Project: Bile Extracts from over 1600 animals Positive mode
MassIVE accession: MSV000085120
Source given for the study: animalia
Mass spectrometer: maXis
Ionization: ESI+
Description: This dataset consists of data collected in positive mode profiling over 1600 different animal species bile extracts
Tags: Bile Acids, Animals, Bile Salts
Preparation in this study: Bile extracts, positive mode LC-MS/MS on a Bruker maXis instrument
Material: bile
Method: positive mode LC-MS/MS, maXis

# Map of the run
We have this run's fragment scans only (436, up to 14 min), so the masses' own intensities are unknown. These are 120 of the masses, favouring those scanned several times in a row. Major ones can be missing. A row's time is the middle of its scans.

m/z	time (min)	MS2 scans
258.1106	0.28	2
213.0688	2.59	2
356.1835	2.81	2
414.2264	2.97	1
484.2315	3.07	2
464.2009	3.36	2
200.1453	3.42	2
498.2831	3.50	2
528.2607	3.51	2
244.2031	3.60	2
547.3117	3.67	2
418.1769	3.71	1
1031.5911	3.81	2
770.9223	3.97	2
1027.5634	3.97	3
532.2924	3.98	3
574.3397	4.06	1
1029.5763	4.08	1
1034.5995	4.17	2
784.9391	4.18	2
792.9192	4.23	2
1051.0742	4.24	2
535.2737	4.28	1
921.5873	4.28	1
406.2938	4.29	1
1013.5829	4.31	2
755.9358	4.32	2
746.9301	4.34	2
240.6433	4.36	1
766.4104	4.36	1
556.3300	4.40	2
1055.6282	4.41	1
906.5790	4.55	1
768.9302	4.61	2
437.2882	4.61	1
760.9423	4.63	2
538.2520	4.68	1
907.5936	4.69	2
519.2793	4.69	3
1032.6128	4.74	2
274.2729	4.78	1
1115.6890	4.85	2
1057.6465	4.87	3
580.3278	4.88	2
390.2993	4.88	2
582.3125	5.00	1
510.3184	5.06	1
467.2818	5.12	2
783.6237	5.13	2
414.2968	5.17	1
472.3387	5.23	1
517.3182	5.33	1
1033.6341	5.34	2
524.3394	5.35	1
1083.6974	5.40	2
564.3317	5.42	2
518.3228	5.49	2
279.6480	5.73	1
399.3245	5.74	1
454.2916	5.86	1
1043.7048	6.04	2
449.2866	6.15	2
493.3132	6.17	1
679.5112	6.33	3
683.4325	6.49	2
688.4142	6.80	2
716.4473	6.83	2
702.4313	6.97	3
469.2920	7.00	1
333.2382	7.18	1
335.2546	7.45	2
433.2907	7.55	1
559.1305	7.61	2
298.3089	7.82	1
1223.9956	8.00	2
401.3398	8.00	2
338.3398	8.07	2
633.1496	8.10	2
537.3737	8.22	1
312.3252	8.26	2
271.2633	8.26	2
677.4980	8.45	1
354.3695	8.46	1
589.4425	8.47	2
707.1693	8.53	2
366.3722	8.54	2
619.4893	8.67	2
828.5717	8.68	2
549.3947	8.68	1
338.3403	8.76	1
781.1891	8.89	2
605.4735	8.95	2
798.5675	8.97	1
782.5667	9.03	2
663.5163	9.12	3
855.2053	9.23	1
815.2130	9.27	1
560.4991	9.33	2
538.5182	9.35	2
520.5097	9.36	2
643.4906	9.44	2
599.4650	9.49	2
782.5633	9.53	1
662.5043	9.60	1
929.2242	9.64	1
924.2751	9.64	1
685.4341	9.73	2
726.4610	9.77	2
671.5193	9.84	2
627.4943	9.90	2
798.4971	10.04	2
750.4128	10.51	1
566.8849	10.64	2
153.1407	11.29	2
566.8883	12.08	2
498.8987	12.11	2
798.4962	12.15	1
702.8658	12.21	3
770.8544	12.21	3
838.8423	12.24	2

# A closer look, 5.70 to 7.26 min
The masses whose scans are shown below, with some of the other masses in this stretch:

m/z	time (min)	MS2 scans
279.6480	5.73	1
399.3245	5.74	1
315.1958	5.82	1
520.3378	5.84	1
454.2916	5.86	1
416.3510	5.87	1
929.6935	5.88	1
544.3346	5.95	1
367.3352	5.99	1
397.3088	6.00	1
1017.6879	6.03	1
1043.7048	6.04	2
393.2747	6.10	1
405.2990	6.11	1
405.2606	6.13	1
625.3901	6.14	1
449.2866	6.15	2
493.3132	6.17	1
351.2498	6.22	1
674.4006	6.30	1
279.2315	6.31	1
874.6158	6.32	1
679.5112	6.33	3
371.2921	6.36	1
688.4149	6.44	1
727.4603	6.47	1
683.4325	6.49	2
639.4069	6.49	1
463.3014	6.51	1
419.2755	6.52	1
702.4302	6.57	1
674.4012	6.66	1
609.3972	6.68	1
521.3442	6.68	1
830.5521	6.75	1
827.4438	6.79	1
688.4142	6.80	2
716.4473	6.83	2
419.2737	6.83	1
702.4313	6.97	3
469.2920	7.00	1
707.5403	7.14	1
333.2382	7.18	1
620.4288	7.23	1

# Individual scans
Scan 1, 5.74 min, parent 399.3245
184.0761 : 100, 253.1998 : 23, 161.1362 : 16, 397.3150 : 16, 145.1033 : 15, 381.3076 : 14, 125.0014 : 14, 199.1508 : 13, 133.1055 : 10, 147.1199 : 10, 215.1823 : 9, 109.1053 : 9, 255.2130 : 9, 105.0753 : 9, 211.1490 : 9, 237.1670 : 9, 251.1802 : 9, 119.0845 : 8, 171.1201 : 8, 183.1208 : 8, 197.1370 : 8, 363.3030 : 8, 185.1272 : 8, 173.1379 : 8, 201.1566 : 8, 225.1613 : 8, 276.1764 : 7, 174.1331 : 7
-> Unknown.

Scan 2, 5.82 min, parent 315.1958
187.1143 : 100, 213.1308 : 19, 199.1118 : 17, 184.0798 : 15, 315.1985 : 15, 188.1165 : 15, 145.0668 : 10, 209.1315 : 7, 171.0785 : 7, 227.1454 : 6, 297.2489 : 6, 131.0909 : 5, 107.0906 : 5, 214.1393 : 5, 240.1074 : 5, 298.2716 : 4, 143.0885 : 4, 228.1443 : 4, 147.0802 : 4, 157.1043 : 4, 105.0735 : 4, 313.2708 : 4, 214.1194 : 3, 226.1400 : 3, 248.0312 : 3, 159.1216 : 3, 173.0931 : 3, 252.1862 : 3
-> Composition C20H27O3+; not identified further. A better scan would help confirm this. Some main peaks are unassigned, so the spectrum may be mixed.

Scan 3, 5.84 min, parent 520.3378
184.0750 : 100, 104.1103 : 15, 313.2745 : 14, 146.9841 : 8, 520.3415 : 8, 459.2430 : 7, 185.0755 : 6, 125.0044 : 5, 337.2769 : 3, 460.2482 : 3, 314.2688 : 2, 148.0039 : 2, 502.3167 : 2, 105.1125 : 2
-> A weak lead: LPC 18:2, C26H50NO7P, [M+H]+.
Peaks:
146.9841: C4H4O4P+
184.0750: C12H10NO+
313.2745: C19H37O3+
520.3415: C26H51NO7P+ precursor

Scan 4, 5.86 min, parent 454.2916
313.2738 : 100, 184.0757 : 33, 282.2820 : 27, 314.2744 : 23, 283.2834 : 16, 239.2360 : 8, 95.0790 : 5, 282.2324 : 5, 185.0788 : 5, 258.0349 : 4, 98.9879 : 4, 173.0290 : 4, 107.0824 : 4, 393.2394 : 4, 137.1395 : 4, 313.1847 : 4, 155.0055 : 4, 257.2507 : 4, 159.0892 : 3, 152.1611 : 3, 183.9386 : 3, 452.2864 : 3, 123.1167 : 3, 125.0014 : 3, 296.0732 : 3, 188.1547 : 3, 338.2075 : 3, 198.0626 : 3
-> Composition C21H45NO7P+; not identified further.
Peaks:
184.0757: C12H10NO+
239.2360: C16H31O+
313.2738: C19H37O3+
393.2394: C19H38O6P+

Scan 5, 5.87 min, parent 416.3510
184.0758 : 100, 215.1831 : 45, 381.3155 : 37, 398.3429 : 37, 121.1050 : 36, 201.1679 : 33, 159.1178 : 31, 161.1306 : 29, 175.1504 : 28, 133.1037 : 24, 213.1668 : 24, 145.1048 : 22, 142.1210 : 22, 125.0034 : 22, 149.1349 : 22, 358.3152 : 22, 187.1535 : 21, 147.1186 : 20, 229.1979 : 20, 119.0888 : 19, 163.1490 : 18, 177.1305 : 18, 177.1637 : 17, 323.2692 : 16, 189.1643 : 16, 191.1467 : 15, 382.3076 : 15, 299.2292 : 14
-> Mass differences fit H2O to 398.3429, H2O + NH3 to 381.3155. By mass alone: 163.1490 C12H19+, 159.1178 C12H15+.

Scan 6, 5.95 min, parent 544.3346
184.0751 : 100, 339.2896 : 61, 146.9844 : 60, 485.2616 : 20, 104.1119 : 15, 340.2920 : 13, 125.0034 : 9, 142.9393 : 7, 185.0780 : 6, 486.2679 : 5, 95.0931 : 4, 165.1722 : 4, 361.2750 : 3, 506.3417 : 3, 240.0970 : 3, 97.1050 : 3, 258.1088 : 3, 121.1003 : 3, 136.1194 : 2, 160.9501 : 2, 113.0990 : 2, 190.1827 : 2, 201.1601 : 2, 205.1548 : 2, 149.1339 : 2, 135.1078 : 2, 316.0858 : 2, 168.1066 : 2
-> Composition C26H52NNaO7P+; not identified further. Class: Glycerophospholipids.
Peaks:
146.9844: C4H4O4P+
184.0751: C12H10NO+
339.2896: C21H39O3+
485.2616: C23H43NaO7P+

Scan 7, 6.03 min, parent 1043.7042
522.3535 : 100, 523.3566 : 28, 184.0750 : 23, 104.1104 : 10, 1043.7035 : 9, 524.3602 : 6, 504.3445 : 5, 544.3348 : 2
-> Composition C52H105N2O14P2+; not identified further. Some main peaks are unassigned, so the spectrum may be mixed.

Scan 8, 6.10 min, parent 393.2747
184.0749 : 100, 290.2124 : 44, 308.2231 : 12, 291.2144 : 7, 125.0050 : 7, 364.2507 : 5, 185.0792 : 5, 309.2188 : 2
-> Ranked ion formulas (unconfirmed): C22H37N2O4+, score 0.56. Top candidate: [M+H]+ of C22H36N2O4. Under C22H37N2O4+: peaks explained: 308.2231 C18H30NO3+, 290.2124 C18H28NO2+, 184.0749 C12H10NO+.

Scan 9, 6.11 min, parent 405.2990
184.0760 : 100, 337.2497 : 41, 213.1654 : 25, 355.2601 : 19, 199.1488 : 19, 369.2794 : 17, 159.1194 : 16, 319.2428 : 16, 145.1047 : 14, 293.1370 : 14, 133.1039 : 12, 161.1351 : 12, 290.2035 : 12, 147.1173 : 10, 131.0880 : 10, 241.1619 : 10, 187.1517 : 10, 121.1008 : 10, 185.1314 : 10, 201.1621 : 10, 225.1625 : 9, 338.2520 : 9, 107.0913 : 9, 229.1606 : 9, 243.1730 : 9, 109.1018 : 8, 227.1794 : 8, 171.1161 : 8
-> Mass differences fit 2 H2O to 369.2794. By mass alone: 147.1173 C11H15+, 121.1008 C9H13+, 109.1018 C8H13+.

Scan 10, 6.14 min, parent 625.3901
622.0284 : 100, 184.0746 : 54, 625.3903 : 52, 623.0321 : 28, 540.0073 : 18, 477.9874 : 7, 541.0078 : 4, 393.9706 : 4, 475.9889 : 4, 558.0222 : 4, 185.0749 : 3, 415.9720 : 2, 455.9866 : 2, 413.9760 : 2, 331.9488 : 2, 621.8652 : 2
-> Tentative composition C30H59NO10P+. The selected precursor is its M+1 isotope peak.

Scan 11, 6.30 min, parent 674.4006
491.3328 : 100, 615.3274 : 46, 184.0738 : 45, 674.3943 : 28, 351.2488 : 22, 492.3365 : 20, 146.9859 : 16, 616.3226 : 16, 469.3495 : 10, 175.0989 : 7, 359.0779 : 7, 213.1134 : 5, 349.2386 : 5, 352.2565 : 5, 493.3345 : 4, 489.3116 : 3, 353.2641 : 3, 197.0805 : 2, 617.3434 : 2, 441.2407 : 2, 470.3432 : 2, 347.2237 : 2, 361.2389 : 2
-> A weak lead: PC 24:1;O2, C32H62NO10P, [M+Na]+.
Peaks:
213.1134: C11H17O4+
349.2386: C21H33O4+
351.2488: C19H36NaO4+
615.3274: C29H53NaO10P+
616.3226: C28H52NNaO10P+
674.3943: C32H62NNaO10P+ precursor

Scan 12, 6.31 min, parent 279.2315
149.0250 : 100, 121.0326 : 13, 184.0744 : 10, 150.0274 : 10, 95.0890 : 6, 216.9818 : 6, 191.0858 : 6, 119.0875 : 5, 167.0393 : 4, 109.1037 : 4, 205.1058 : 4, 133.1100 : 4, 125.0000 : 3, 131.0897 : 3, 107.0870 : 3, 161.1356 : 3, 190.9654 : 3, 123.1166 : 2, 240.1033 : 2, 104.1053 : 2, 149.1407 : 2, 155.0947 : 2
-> Tentative composition C18H31O2+. Some main peaks are unassigned, so the spectrum may be mixed.

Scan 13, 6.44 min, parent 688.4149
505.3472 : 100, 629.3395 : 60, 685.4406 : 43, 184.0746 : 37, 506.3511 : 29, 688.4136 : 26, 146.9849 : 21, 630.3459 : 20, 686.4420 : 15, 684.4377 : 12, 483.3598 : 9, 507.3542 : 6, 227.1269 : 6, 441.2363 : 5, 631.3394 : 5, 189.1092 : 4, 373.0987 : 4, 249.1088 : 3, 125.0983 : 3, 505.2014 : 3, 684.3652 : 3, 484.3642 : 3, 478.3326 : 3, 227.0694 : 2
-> A weak lead: PC 25:1;O2, C33H64NO10P, [M+Na]+.
Peaks:
146.9849: C4H4O4P+
441.2363: C21H39NaO6P+
629.3395: C30H55NaO10P+
688.4136: C33H64NNaO10P+ precursor

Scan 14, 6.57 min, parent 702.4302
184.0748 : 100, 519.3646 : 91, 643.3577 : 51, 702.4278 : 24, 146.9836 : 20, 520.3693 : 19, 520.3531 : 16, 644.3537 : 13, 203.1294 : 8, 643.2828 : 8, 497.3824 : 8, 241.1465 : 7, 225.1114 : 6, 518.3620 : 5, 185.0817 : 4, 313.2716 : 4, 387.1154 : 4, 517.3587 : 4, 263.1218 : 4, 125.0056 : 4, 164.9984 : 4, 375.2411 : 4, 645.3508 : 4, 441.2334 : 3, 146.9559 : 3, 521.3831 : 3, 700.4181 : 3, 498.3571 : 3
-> Composition C34H66NNaO10P+; not identified further.
Peaks:
146.9836: C4H4O4P+
184.0748: C12H10NO+
185.0817: C9H13O4+
225.1114: C12H17O4+
313.2716: C19H37O3+
520.3531: C28H52NNaO4P+
643.3577: C31H57NaO10P+
644.3537: C30H56NNaO10P+
702.4278: C34H66NNaO10P+ precursor

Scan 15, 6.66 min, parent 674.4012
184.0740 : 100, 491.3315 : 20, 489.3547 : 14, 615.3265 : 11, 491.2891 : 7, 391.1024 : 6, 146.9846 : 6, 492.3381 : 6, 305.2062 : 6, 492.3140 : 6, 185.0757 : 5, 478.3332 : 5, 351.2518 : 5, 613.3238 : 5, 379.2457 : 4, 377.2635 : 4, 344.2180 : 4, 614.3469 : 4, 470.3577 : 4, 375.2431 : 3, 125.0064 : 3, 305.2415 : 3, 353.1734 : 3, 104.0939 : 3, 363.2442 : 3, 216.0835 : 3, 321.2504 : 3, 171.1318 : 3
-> Likely formula C34H60NO10P ([M+H]+, ion C34H61NO10P+). Class: Glycerophospholipids.
Peaks:
146.9846: C4H4O4P+
351.2518: C21H35O4+
379.2457: C22H35O5+
489.3547: C30H49O5+
615.3265: C31H52O10P+

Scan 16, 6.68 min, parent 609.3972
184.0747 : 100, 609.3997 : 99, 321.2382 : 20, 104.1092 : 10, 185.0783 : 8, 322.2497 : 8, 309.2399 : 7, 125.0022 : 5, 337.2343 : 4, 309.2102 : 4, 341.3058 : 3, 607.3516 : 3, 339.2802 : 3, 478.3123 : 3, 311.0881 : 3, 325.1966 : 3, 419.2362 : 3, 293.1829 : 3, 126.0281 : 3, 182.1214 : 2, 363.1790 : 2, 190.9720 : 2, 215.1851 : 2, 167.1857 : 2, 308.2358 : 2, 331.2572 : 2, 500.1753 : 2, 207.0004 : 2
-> Tentative composition C30H59NO9P+. Class: Glycerophospholipids. The selected precursor is its M+1 isotope peak.

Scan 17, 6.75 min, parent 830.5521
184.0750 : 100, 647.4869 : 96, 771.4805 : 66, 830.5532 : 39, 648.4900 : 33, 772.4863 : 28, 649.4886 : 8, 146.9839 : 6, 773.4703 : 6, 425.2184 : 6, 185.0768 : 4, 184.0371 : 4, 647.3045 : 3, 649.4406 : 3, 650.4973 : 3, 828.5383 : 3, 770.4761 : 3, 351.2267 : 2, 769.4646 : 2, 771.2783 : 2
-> Tentative composition C42H82NNaO11P+.
Peaks:
146.9839: C4H4O4P+
184.0750: C12H10NO+
771.4805: C39H73NaO11P+
830.5532: C42H82NNaO11P+ precursor

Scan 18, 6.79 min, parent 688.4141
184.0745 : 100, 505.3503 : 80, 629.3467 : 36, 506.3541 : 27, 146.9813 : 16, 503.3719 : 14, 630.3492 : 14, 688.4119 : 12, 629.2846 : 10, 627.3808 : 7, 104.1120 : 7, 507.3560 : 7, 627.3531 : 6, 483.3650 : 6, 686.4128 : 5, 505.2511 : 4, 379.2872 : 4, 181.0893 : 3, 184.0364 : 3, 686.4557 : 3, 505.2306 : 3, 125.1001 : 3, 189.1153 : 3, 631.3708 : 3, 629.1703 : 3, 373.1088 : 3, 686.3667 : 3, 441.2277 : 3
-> Composition C33H64NNaO10P+; not identified further. Class: Glycerophospholipids.
Peaks:
146.9813: C2H5NaO4P+
629.3467: C30H55NaO10P+
688.4119: C33H64NNaO10P+ precursor

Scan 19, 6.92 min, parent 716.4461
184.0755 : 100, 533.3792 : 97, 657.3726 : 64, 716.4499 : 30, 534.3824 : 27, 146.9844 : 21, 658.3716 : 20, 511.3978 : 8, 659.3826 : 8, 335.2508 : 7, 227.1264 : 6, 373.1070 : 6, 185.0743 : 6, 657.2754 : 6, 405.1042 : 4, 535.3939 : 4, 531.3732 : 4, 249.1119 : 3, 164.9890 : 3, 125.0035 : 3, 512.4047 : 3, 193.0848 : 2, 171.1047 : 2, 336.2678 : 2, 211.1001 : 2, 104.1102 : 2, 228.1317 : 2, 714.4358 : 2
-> Composition C35H68NNaO10P+; not identified further. Another ion of the same compound would help confirm this.
Peaks:
146.9844: C4H4O4P+
184.0755: C12H10NO+
657.3726: C32H59NaO10P+
658.3716: C31H58NNaO10P+
716.4499: C35H68NNaO10P+ precursor

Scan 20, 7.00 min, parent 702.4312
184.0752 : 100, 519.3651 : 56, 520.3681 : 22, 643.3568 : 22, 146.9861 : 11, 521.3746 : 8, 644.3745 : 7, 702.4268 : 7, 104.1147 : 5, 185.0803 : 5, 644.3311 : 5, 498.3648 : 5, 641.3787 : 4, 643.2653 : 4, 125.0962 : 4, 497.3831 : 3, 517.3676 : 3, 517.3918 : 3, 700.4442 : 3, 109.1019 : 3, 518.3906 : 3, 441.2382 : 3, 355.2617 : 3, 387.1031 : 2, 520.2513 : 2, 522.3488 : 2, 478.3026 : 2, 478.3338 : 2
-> Composition C34H66NNaO10P+; not identified further. Class: Glycerophospholipids.
Peaks:
184.0752: C12H10NO+
641.3787: C32H59NaO9P+
643.3568: C31H57NaO10P+
702.4268: C34H66NNaO10P+ precursor

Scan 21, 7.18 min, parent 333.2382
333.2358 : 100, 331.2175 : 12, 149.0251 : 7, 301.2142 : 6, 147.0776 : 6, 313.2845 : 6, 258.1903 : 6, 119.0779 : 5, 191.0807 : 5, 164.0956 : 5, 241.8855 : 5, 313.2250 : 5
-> Tentative composition C16H33N2O5+. A better scan would help confirm this.

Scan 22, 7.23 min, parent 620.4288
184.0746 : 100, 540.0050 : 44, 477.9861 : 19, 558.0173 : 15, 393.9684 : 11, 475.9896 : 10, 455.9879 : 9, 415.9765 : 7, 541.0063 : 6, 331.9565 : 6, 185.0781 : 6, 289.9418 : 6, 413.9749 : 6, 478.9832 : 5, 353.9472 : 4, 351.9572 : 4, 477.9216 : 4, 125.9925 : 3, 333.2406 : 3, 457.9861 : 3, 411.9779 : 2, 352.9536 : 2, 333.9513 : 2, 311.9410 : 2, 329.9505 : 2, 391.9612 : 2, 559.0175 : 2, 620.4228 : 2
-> [M+H]+ of PC 24:1, C32H62NO8P (rule-based lipid annotation).
Peaks:
184.0746: C12H10NO+
620.4228: C32H63NO8P+ precursor

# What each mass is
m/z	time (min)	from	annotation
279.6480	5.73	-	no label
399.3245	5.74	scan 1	no label
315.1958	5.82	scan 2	probably C20H27O3+ (the spectrum may be mixed)
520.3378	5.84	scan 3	tentatively LPC 18:2, C26H50NO7P [M+H]+
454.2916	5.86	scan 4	C21H45NO7P+
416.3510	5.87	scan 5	no label
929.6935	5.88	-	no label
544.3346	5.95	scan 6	C26H52NNaO7P+
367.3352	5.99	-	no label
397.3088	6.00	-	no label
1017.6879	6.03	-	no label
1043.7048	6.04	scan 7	probably C52H105N2O14P2+ (the spectrum may be mixed)
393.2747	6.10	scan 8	no label
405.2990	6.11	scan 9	no label
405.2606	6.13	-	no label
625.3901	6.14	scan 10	perhaps an isotope peak of C30H59NO10P+
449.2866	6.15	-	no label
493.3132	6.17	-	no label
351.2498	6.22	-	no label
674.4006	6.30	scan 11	tentatively PC 24:1;O2, C32H62NO10P [M+Na]+
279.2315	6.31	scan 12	tentatively C18H31O2+ (the spectrum may be mixed)
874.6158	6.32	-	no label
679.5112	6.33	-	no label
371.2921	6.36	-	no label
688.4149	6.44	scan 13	tentatively PC 25:1;O2, C33H64NO10P [M+Na]+
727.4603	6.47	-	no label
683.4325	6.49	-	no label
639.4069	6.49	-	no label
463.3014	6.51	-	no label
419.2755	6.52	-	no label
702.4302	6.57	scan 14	C34H66NNaO10P+
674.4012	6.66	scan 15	probably C34H60NO10P [M+H]+
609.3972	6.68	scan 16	perhaps an isotope peak of C30H59NO9P+
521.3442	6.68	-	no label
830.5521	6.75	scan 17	tentatively C42H82NNaO11P+
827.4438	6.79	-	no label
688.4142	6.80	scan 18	C33H64NNaO10P+
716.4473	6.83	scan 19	probably C35H68NNaO10P+
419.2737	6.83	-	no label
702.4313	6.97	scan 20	C34H66NNaO10P+
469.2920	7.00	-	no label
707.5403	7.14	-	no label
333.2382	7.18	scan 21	tentatively C16H33N2O5+
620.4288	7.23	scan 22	PC 24:1, C32H62NO8P [M+H]+